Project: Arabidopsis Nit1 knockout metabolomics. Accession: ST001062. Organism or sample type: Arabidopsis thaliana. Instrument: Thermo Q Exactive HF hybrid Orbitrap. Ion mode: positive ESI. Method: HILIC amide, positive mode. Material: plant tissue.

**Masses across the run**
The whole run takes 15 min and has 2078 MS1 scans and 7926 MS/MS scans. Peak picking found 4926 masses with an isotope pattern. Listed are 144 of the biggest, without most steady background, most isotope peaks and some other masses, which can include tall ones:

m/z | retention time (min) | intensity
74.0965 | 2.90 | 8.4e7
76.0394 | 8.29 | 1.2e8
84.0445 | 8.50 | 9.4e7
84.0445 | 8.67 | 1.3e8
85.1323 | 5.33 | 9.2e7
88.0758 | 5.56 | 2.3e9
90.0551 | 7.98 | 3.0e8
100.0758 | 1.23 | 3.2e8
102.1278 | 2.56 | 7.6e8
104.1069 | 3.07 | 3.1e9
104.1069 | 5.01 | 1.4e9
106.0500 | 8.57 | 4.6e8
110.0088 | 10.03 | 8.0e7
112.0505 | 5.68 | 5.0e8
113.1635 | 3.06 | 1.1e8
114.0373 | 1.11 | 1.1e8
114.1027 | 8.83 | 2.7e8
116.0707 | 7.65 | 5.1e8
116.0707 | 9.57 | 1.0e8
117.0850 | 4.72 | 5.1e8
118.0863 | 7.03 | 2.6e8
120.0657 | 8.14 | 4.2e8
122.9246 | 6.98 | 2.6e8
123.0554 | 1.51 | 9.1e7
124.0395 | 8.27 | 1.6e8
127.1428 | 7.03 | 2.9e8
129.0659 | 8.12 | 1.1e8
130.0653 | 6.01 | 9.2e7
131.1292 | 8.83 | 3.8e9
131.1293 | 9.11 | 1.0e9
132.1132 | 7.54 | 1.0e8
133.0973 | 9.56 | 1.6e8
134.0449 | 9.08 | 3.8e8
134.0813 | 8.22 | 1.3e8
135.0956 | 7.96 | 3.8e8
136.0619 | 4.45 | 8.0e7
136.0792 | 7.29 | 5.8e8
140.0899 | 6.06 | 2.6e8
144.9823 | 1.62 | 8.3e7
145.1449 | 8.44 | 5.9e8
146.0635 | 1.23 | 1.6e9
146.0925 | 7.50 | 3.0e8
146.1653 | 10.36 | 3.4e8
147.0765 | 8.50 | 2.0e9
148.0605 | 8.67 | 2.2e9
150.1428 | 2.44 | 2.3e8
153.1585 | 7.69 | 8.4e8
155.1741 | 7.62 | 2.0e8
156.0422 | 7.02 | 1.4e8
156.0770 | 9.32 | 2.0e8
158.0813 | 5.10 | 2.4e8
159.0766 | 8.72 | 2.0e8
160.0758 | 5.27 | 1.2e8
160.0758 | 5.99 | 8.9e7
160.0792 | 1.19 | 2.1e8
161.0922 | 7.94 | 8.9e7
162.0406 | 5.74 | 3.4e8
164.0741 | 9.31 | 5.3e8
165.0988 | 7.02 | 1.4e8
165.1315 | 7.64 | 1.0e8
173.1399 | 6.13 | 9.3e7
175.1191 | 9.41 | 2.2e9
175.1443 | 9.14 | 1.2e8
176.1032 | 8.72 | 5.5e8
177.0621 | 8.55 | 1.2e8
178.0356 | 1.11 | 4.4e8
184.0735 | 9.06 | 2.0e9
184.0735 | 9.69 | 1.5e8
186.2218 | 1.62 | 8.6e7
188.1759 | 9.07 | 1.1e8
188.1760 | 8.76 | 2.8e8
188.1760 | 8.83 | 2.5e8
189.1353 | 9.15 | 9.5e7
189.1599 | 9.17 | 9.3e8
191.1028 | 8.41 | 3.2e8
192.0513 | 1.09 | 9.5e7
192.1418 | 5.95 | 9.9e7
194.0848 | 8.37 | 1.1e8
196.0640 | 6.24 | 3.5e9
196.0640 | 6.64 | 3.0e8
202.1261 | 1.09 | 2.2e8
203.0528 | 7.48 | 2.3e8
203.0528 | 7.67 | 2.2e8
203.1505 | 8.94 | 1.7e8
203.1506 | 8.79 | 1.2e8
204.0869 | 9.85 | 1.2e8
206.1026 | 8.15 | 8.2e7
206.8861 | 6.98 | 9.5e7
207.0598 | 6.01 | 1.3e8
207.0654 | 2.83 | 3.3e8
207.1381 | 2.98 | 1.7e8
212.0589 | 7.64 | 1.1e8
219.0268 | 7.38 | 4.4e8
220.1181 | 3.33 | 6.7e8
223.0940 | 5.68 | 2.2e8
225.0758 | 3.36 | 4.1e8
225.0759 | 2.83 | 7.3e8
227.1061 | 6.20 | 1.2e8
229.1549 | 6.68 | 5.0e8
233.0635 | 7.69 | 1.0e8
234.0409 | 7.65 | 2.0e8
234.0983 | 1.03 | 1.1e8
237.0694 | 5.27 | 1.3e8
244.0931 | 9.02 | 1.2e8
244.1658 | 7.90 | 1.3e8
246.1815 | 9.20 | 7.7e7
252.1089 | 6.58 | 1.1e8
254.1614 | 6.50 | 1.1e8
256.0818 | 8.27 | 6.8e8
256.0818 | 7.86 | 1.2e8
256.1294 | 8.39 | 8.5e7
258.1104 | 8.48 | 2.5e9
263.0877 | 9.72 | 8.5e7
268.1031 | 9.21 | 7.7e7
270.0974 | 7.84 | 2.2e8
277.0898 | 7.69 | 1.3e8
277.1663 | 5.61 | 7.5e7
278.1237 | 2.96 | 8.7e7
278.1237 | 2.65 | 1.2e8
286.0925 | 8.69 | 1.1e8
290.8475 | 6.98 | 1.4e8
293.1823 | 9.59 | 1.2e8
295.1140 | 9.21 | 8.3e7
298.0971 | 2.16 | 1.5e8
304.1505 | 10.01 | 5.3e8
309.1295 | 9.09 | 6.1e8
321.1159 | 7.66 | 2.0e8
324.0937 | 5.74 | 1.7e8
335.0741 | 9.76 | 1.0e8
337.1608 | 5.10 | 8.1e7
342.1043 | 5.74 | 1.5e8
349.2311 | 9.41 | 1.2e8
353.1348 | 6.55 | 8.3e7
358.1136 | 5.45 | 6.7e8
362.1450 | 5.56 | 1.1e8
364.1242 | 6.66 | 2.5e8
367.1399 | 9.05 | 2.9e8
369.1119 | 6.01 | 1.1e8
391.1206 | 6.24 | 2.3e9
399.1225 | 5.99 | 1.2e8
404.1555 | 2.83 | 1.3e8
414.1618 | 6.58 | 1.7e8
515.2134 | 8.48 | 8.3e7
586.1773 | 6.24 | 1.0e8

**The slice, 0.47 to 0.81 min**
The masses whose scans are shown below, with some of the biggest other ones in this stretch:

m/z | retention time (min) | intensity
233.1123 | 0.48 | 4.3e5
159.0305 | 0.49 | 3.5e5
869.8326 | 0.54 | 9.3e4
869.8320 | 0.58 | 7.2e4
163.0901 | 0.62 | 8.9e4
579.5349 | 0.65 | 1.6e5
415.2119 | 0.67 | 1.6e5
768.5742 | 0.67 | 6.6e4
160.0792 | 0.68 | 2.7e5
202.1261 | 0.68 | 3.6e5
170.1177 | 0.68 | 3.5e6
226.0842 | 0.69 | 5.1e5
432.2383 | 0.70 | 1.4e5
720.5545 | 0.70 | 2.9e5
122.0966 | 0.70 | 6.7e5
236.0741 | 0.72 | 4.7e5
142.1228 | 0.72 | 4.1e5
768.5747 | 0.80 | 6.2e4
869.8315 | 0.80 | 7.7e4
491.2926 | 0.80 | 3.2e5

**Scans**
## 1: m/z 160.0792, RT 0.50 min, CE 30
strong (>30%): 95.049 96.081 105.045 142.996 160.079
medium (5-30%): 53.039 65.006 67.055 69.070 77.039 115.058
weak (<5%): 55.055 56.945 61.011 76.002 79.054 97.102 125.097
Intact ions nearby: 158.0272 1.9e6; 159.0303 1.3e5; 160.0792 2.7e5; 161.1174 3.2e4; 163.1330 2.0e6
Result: [M+H]+ of C7H13NOS; a weak lead is 6-methylsulfinylhexanenitrile, C[S+]([O-])CCCCCC#N or something close to it. Confidence 0.51.
Structure candidates for C7H13NOS [M+H]+, most likely first: 0.37 6-methylsulfinylhexanenitrile, C[S+]([O-])CCCCCC#N; 0.07 6-(methylthio)hexanenitrile oxide, CSCCCCCC#[N+][O-]; 0.56 not listed
Peak assignments: 53.039: C4H5+; 65.006: CH5OS+ (loss of C6H9N); 67.055: C5H7+ (loss of C2H7NOS); 69.070: C5H9+ (loss of C2H5NOS); 77.039: C6H5+; 95.049: C6H7O+; 96.081: C6H10N+ (loss of CH4OS); 115.058: C6H11S+ (loss of CH3NO); 160.079: C7H14NOS+ (precursor)

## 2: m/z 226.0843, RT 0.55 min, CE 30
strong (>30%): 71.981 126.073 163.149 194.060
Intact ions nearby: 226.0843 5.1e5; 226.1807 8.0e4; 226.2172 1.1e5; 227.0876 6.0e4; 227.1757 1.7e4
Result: The ion is C9H17KNO3+. Another ion of the same compound would help confirm this.

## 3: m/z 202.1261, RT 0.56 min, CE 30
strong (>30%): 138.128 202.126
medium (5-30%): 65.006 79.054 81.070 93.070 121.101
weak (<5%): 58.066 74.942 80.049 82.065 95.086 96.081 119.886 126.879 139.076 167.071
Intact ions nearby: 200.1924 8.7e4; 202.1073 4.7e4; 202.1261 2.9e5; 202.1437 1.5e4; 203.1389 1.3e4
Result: 9-methanesulfinylnonanenitrile, C[S+]([O-])CCCCCCCCC#N or a close isomer (C10H19NOS, [M+H]+). Confidence 0.91. Likely class: Sulfoxides.
Structure candidates for C10H19NOS [M+H]+, most likely first: 0.47 9-methanesulfinylnonanenitrile, C[S+]([O-])CCCCCCCCC#N; 0.53 not listed
Peak assignments: 58.066: C3H8N+; 65.006: CH5OS+; 79.054: C6H7+; 81.070: C6H9+; 82.065: C5H8N+; 93.070: C7H9+; 95.086: C7H11+; 96.081: C6H10N+; 121.101: C9H13+; 138.128: C9H16N+ (loss of CH4OS); 202.126: C10H20NOS+ (precursor)

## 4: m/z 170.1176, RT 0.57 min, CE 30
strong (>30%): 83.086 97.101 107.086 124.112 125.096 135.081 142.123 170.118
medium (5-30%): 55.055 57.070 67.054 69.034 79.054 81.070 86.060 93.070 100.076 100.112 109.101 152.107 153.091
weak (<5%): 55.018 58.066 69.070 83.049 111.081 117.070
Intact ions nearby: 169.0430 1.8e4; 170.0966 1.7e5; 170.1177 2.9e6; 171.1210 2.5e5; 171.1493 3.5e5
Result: The ion is C9H16NO2+. Confidence 1.00.
Peak assignments: 55.018: C3H3O+; 55.055: C4H7+; 57.070: C4H9+; 67.054: C5H7+; 69.034: C4H5O+; 69.070: C5H9+; 79.054: C6H7+ (loss of C3H9NO2); 81.070: C6H9+ (loss of C3H7NO2); 83.086: C6H11+ (loss of C3H5NO2); 86.060: C4H8NO+ (loss of C5H8O); 93.070: C7H9+ (loss of C2H7NO2); 97.101: C7H13+ (loss of C2H3NO2); 100.076: C5H10NO+ (loss of C4H6O); 100.112: C6H14N+ (loss of C3H2O2); 107.086: C8H11+ (loss of CH5NO2); 109.101: C8H13+ (loss of CH3NO2); 111.081: C7H11O+ (loss of C2H5NO); 117.070: C9H9+ (loss of 2 H2O + NH3); 124.112: C8H14N+ (loss of CH2O2); 125.096: C8H13O+ (loss of CH3NO); 135.081: C9H11O+ (loss of H2O + NH3); 142.123: C8H16NO+ (loss of CO); 152.107: C9H14NO+ (loss of H2O); 153.091: C9H13O2+ (loss of NH3); 170.118: C9H16NO2+ (precursor)

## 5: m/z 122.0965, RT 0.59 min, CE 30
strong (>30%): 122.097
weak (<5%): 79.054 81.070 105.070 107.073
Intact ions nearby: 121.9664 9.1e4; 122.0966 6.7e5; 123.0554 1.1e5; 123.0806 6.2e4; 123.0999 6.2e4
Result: The ion is C8H12N+. Confidence 1.00.
Peak assignments: 79.054: C6H7+ (loss of C2H5N); 81.070: C6H9+ (loss of C2H3N); 105.070: C8H9+ (loss of NH3); 107.073: C7H9N+•; 122.097: C8H12N+ (precursor)

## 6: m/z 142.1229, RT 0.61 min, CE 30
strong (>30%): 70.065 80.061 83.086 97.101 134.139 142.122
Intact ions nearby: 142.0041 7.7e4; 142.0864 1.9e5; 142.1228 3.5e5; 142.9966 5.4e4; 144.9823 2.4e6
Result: The ion is C8H16NO+. Confidence 0.97.
Peak assignments: 70.065: C4H8N+ (loss of C4H8O); 83.086: C6H11+ (loss of C2H5NO); 97.101: C7H13+ (loss of CH3NO); 142.122: C8H16NO+ (precursor)

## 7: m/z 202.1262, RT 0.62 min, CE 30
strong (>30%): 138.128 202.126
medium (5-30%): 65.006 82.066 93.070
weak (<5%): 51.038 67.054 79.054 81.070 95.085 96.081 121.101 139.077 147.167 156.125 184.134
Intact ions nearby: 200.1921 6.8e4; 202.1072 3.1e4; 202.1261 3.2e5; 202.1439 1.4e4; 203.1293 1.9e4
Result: 9-methanesulfinylnonanenitrile, C[S+]([O-])CCCCCCCCC#N or a close isomer (C10H19NOS, [M+H]+). Confidence 0.91. Likely class: Sulfoxides.
Structure candidates for C10H19NOS [M+H]+, most likely first: 0.46 9-methanesulfinylnonanenitrile, C[S+]([O-])CCCCCCCCC#N; 0.54 not listed
Peak assignments: 65.006: CH5OS+; 67.054: C5H7+; 79.054: C6H7+; 81.070: C6H9+; 82.066: C5H8N+; 93.070: C7H9+; 95.085: C7H11+; 96.081: C6H10N+; 121.101: C9H13+; 138.128: C9H16N+ (loss of CH4OS); 202.126: C10H20NOS+ (precursor)

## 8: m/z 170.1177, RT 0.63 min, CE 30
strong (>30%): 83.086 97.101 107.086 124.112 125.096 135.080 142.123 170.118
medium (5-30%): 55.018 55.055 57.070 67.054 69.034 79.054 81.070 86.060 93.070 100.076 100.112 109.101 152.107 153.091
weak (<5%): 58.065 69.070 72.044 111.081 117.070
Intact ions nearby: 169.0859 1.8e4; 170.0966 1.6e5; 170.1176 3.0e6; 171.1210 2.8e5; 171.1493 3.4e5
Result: The ion is C9H16NO2+. Confidence 1.00.
Peak assignments: 55.018: C3H3O+; 55.055: C4H7+; 57.070: C4H9+; 67.054: C5H7+; 69.034: C4H5O+; 69.070: C5H9+; 79.054: C6H7+ (loss of C3H9NO2); 81.070: C6H9+ (loss of C3H7NO2); 83.086: C6H11+ (loss of C3H5NO2); 86.060: C4H8NO+ (loss of C5H8O); 93.070: C7H9+ (loss of C2H7NO2); 97.101: C7H13+ (loss of C2H3NO2); 100.076: C5H10NO+ (loss of C4H6O); 100.112: C6H14N+ (loss of C3H2O2); 107.086: C8H11+ (loss of CH5NO2); 109.101: C8H13+ (loss of CH3NO2); 111.081: C7H11O+ (loss of C2H5NO); 124.112: C8H14N+ (loss of CH2O2); 125.096: C8H13O+ (loss of CH3NO); 135.080: C9H11O+ (loss of H2O + NH3); 142.123: C8H16NO+ (loss of CO); 152.107: C9H14NO+ (loss of H2O); 153.091: C9H13O2+ (loss of NH3); 170.118: C9H16NO2+ (precursor)

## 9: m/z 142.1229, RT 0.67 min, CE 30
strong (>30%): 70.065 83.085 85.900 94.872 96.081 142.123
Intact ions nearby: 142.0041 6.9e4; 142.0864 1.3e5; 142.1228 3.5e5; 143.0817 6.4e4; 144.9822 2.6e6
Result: The ion is C8H16NO+. Confidence 0.97.
Peak assignments: 70.065: C4H8N+ (loss of C4H8O); 83.085: C6H11+ (loss of C2H5NO); 96.081: C6H10N+ (loss of C2H6O); 142.123: C8H16NO+ (precursor)

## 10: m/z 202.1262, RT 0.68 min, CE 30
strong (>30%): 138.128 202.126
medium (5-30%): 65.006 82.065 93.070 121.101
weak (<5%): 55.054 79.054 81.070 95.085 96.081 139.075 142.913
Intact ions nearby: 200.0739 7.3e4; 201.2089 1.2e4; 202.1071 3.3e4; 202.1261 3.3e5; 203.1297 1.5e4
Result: Level 3: C10H19NOS | [M+H]+ | 9-methanesulfinylnonanenitrile or isomer | CS(=O)CCCCCCCCC#N. Belongs to Sulfoxides.
Peak assignments: 79.054: C6H7+; 81.070: C6H9+; 82.065: C5H8N+; 93.070: C7H9+; 95.085: C7H11+; 96.081: C6H10N+; 121.101: C9H13+; 138.128: C9H16N+ (loss of CH4OS); 202.126: C10H20NOS+ (precursor)

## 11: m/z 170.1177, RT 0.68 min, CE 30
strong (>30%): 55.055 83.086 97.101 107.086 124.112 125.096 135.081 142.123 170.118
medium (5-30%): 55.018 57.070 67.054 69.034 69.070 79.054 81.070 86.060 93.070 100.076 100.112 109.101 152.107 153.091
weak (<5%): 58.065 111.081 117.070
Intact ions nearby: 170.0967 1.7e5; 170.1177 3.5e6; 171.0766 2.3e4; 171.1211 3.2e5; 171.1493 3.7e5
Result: The ion is C9H16NO2+. Confidence 1.00.
Peak assignments: 55.018: C3H3O+; 55.055: C4H7+; 57.070: C4H9+; 67.054: C5H7+; 69.034: C4H5O+; 69.070: C5H9+; 79.054: C6H7+ (loss of C3H9NO2); 81.070: C6H9+ (loss of C3H7NO2); 83.086: C6H11+ (loss of C3H5NO2); 86.060: C4H8NO+ (loss of C5H8O); 93.070: C7H9+ (loss of C2H7NO2); 97.101: C7H13+ (loss of C2H3NO2); 100.076: C5H10NO+ (loss of C4H6O); 100.112: C6H14N+ (loss of C3H2O2); 107.086: C8H11+ (loss of CH5NO2); 109.101: C8H13+ (loss of CH3NO2); 124.112: C8H14N+ (loss of CH2O2); 125.096: C8H13O+ (loss of CH3NO); 135.081: C9H11O+ (loss of H2O + NH3); 142.123: C8H16NO+ (loss of CO); 152.107: C9H14NO+ (loss of H2O); 153.091: C9H13O2+ (loss of NH3); 170.118: C9H16NO2+ (precursor)

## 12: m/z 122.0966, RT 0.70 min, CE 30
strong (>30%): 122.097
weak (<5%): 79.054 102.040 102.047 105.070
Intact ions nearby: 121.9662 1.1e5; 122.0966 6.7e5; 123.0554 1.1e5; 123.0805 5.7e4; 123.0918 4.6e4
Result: The ion is C8H12N+. Confidence 1.00.
Peak assignments: 79.054: C6H7+ (loss of C2H5N); 105.070: C8H9+ (loss of NH3); 122.097: C8H12N+ (precursor)

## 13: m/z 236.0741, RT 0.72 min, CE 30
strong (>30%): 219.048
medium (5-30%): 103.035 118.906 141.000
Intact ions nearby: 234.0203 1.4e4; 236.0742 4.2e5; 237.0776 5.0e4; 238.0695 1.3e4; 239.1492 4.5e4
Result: The ion is C12H14NO2S+. Confidence 0.93.
Peak assignments: 141.000: C6H5O2S+ (loss of C6H9N); 219.048: C12H11O2S+ (loss of NH3)

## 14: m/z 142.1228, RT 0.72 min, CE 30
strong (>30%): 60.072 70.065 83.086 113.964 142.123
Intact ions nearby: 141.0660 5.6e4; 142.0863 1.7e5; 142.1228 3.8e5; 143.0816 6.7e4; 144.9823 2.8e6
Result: The ion is C8H16NO+. Confidence 0.98.
Peak assignments: 70.065: C4H8N+ (loss of C4H8O); 83.086: C6H11+ (loss of C2H5NO); 142.123: C8H16NO+ (precursor)

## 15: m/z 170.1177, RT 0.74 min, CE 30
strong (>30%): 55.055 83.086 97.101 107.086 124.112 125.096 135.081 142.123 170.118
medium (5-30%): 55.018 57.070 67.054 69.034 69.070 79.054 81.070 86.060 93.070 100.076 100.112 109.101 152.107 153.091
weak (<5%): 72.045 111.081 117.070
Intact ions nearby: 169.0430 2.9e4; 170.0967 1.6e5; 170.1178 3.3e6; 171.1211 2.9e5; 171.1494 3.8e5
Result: The ion is C9H16NO2+. Confidence 1.00.
Peak assignments: 55.018: C3H3O+; 55.055: C4H7+; 57.070: C4H9+; 67.054: C5H7+; 69.034: C4H5O+; 69.070: C5H9+; 79.054: C6H7+ (loss of C3H9NO2); 81.070: C6H9+ (loss of C3H7NO2); 83.086: C6H11+ (loss of C3H5NO2); 86.060: C4H8NO+ (loss of C5H8O); 93.070: C7H9+ (loss of C2H7NO2); 97.101: C7H13+ (loss of C2H3NO2); 100.076: C5H10NO+ (loss of C4H6O); 100.112: C6H14N+ (loss of C3H2O2); 107.086: C8H11+ (loss of CH5NO2); 109.101: C8H13+ (loss of CH3NO2); 111.081: C7H11O+ (loss of C2H5NO); 117.070: C9H9+ (loss of 2 H2O + NH3); 124.112: C8H14N+ (loss of CH2O2); 125.096: C8H13O+ (loss of CH3NO); 135.081: C9H11O+ (loss of H2O + NH3); 142.123: C8H16NO+ (loss of CO); 152.107: C9H14NO+ (loss of H2O); 153.091: C9H13O2+ (loss of NH3); 170.118: C9H16NO2+ (precursor)

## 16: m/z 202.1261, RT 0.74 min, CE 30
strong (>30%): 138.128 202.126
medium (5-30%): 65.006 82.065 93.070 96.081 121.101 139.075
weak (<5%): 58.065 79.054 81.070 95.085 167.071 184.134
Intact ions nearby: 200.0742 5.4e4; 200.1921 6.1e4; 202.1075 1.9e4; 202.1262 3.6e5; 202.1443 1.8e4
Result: Formula C10H19NOS, ion [M+H]+. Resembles 9-methanesulfinylnonanenitrile (CS(=O)CCCCCCCCC#N) but not peak for peak; possibly an isomer. (Organosulfur compounds / Sulfoxides).
Peak assignments: 79.054: C6H7+; 81.070: C6H9+; 82.065: C5H8N+; 93.070: C7H9+; 95.085: C7H11+; 96.081: C6H10N+; 121.101: C9H13+; 138.128: C9H16N+ (loss of CH4OS); 202.126: C10H20NOS+ (precursor)

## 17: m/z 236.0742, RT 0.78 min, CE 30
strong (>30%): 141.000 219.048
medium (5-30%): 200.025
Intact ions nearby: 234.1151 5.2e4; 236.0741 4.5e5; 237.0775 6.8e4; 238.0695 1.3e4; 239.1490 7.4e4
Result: The ion is C12H14NO2S+. Confidence 1.00.
Peak assignments: 141.000: C6H5O2S+ (loss of C6H9N); 219.048: C12H11O2S+ (loss of NH3)

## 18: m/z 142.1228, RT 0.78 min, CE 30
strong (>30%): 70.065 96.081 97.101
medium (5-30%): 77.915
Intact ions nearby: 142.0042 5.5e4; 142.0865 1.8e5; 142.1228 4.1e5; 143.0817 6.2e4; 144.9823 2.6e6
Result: The ion is C8H16NO+. Confidence 0.99.
Peak assignments: 70.065: C4H8N+ (loss of C4H8O); 96.081: C6H10N+ (loss of C2H6O); 97.101: C7H13+ (loss of CH3NO)

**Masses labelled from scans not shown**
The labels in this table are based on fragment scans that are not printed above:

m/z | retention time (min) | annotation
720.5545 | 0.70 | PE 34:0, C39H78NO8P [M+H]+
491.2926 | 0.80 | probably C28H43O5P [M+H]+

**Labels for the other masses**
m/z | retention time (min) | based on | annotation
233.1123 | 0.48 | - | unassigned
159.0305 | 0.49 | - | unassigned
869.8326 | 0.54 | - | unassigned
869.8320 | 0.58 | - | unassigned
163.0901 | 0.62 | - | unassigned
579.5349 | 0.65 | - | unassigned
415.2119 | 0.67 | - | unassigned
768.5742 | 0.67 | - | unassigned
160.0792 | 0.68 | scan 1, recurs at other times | tentatively 6-methylsulfinylhexanenitrile or an isomer, C7H13NOS [M+H]+ (perhaps background, or a peak's tail)
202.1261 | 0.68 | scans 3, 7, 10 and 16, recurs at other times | 9-methanesulfinylnonanenitrile or an isomer, C10H19NOS [M+H]+ (perhaps background, or a peak's tail)
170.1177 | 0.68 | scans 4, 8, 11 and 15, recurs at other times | C9H16NO2+ (perhaps background, or a peak's tail)
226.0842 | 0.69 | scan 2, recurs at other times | probably C9H17KNO3+ (perhaps background, or a peak's tail)
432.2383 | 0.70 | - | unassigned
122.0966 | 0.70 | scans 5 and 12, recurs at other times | C8H12N+ (perhaps background, or a peak's tail)
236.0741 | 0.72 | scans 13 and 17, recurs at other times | C12H14NO2S+ (perhaps background, or a peak's tail)
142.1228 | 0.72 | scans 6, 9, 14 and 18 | C8H16NO+
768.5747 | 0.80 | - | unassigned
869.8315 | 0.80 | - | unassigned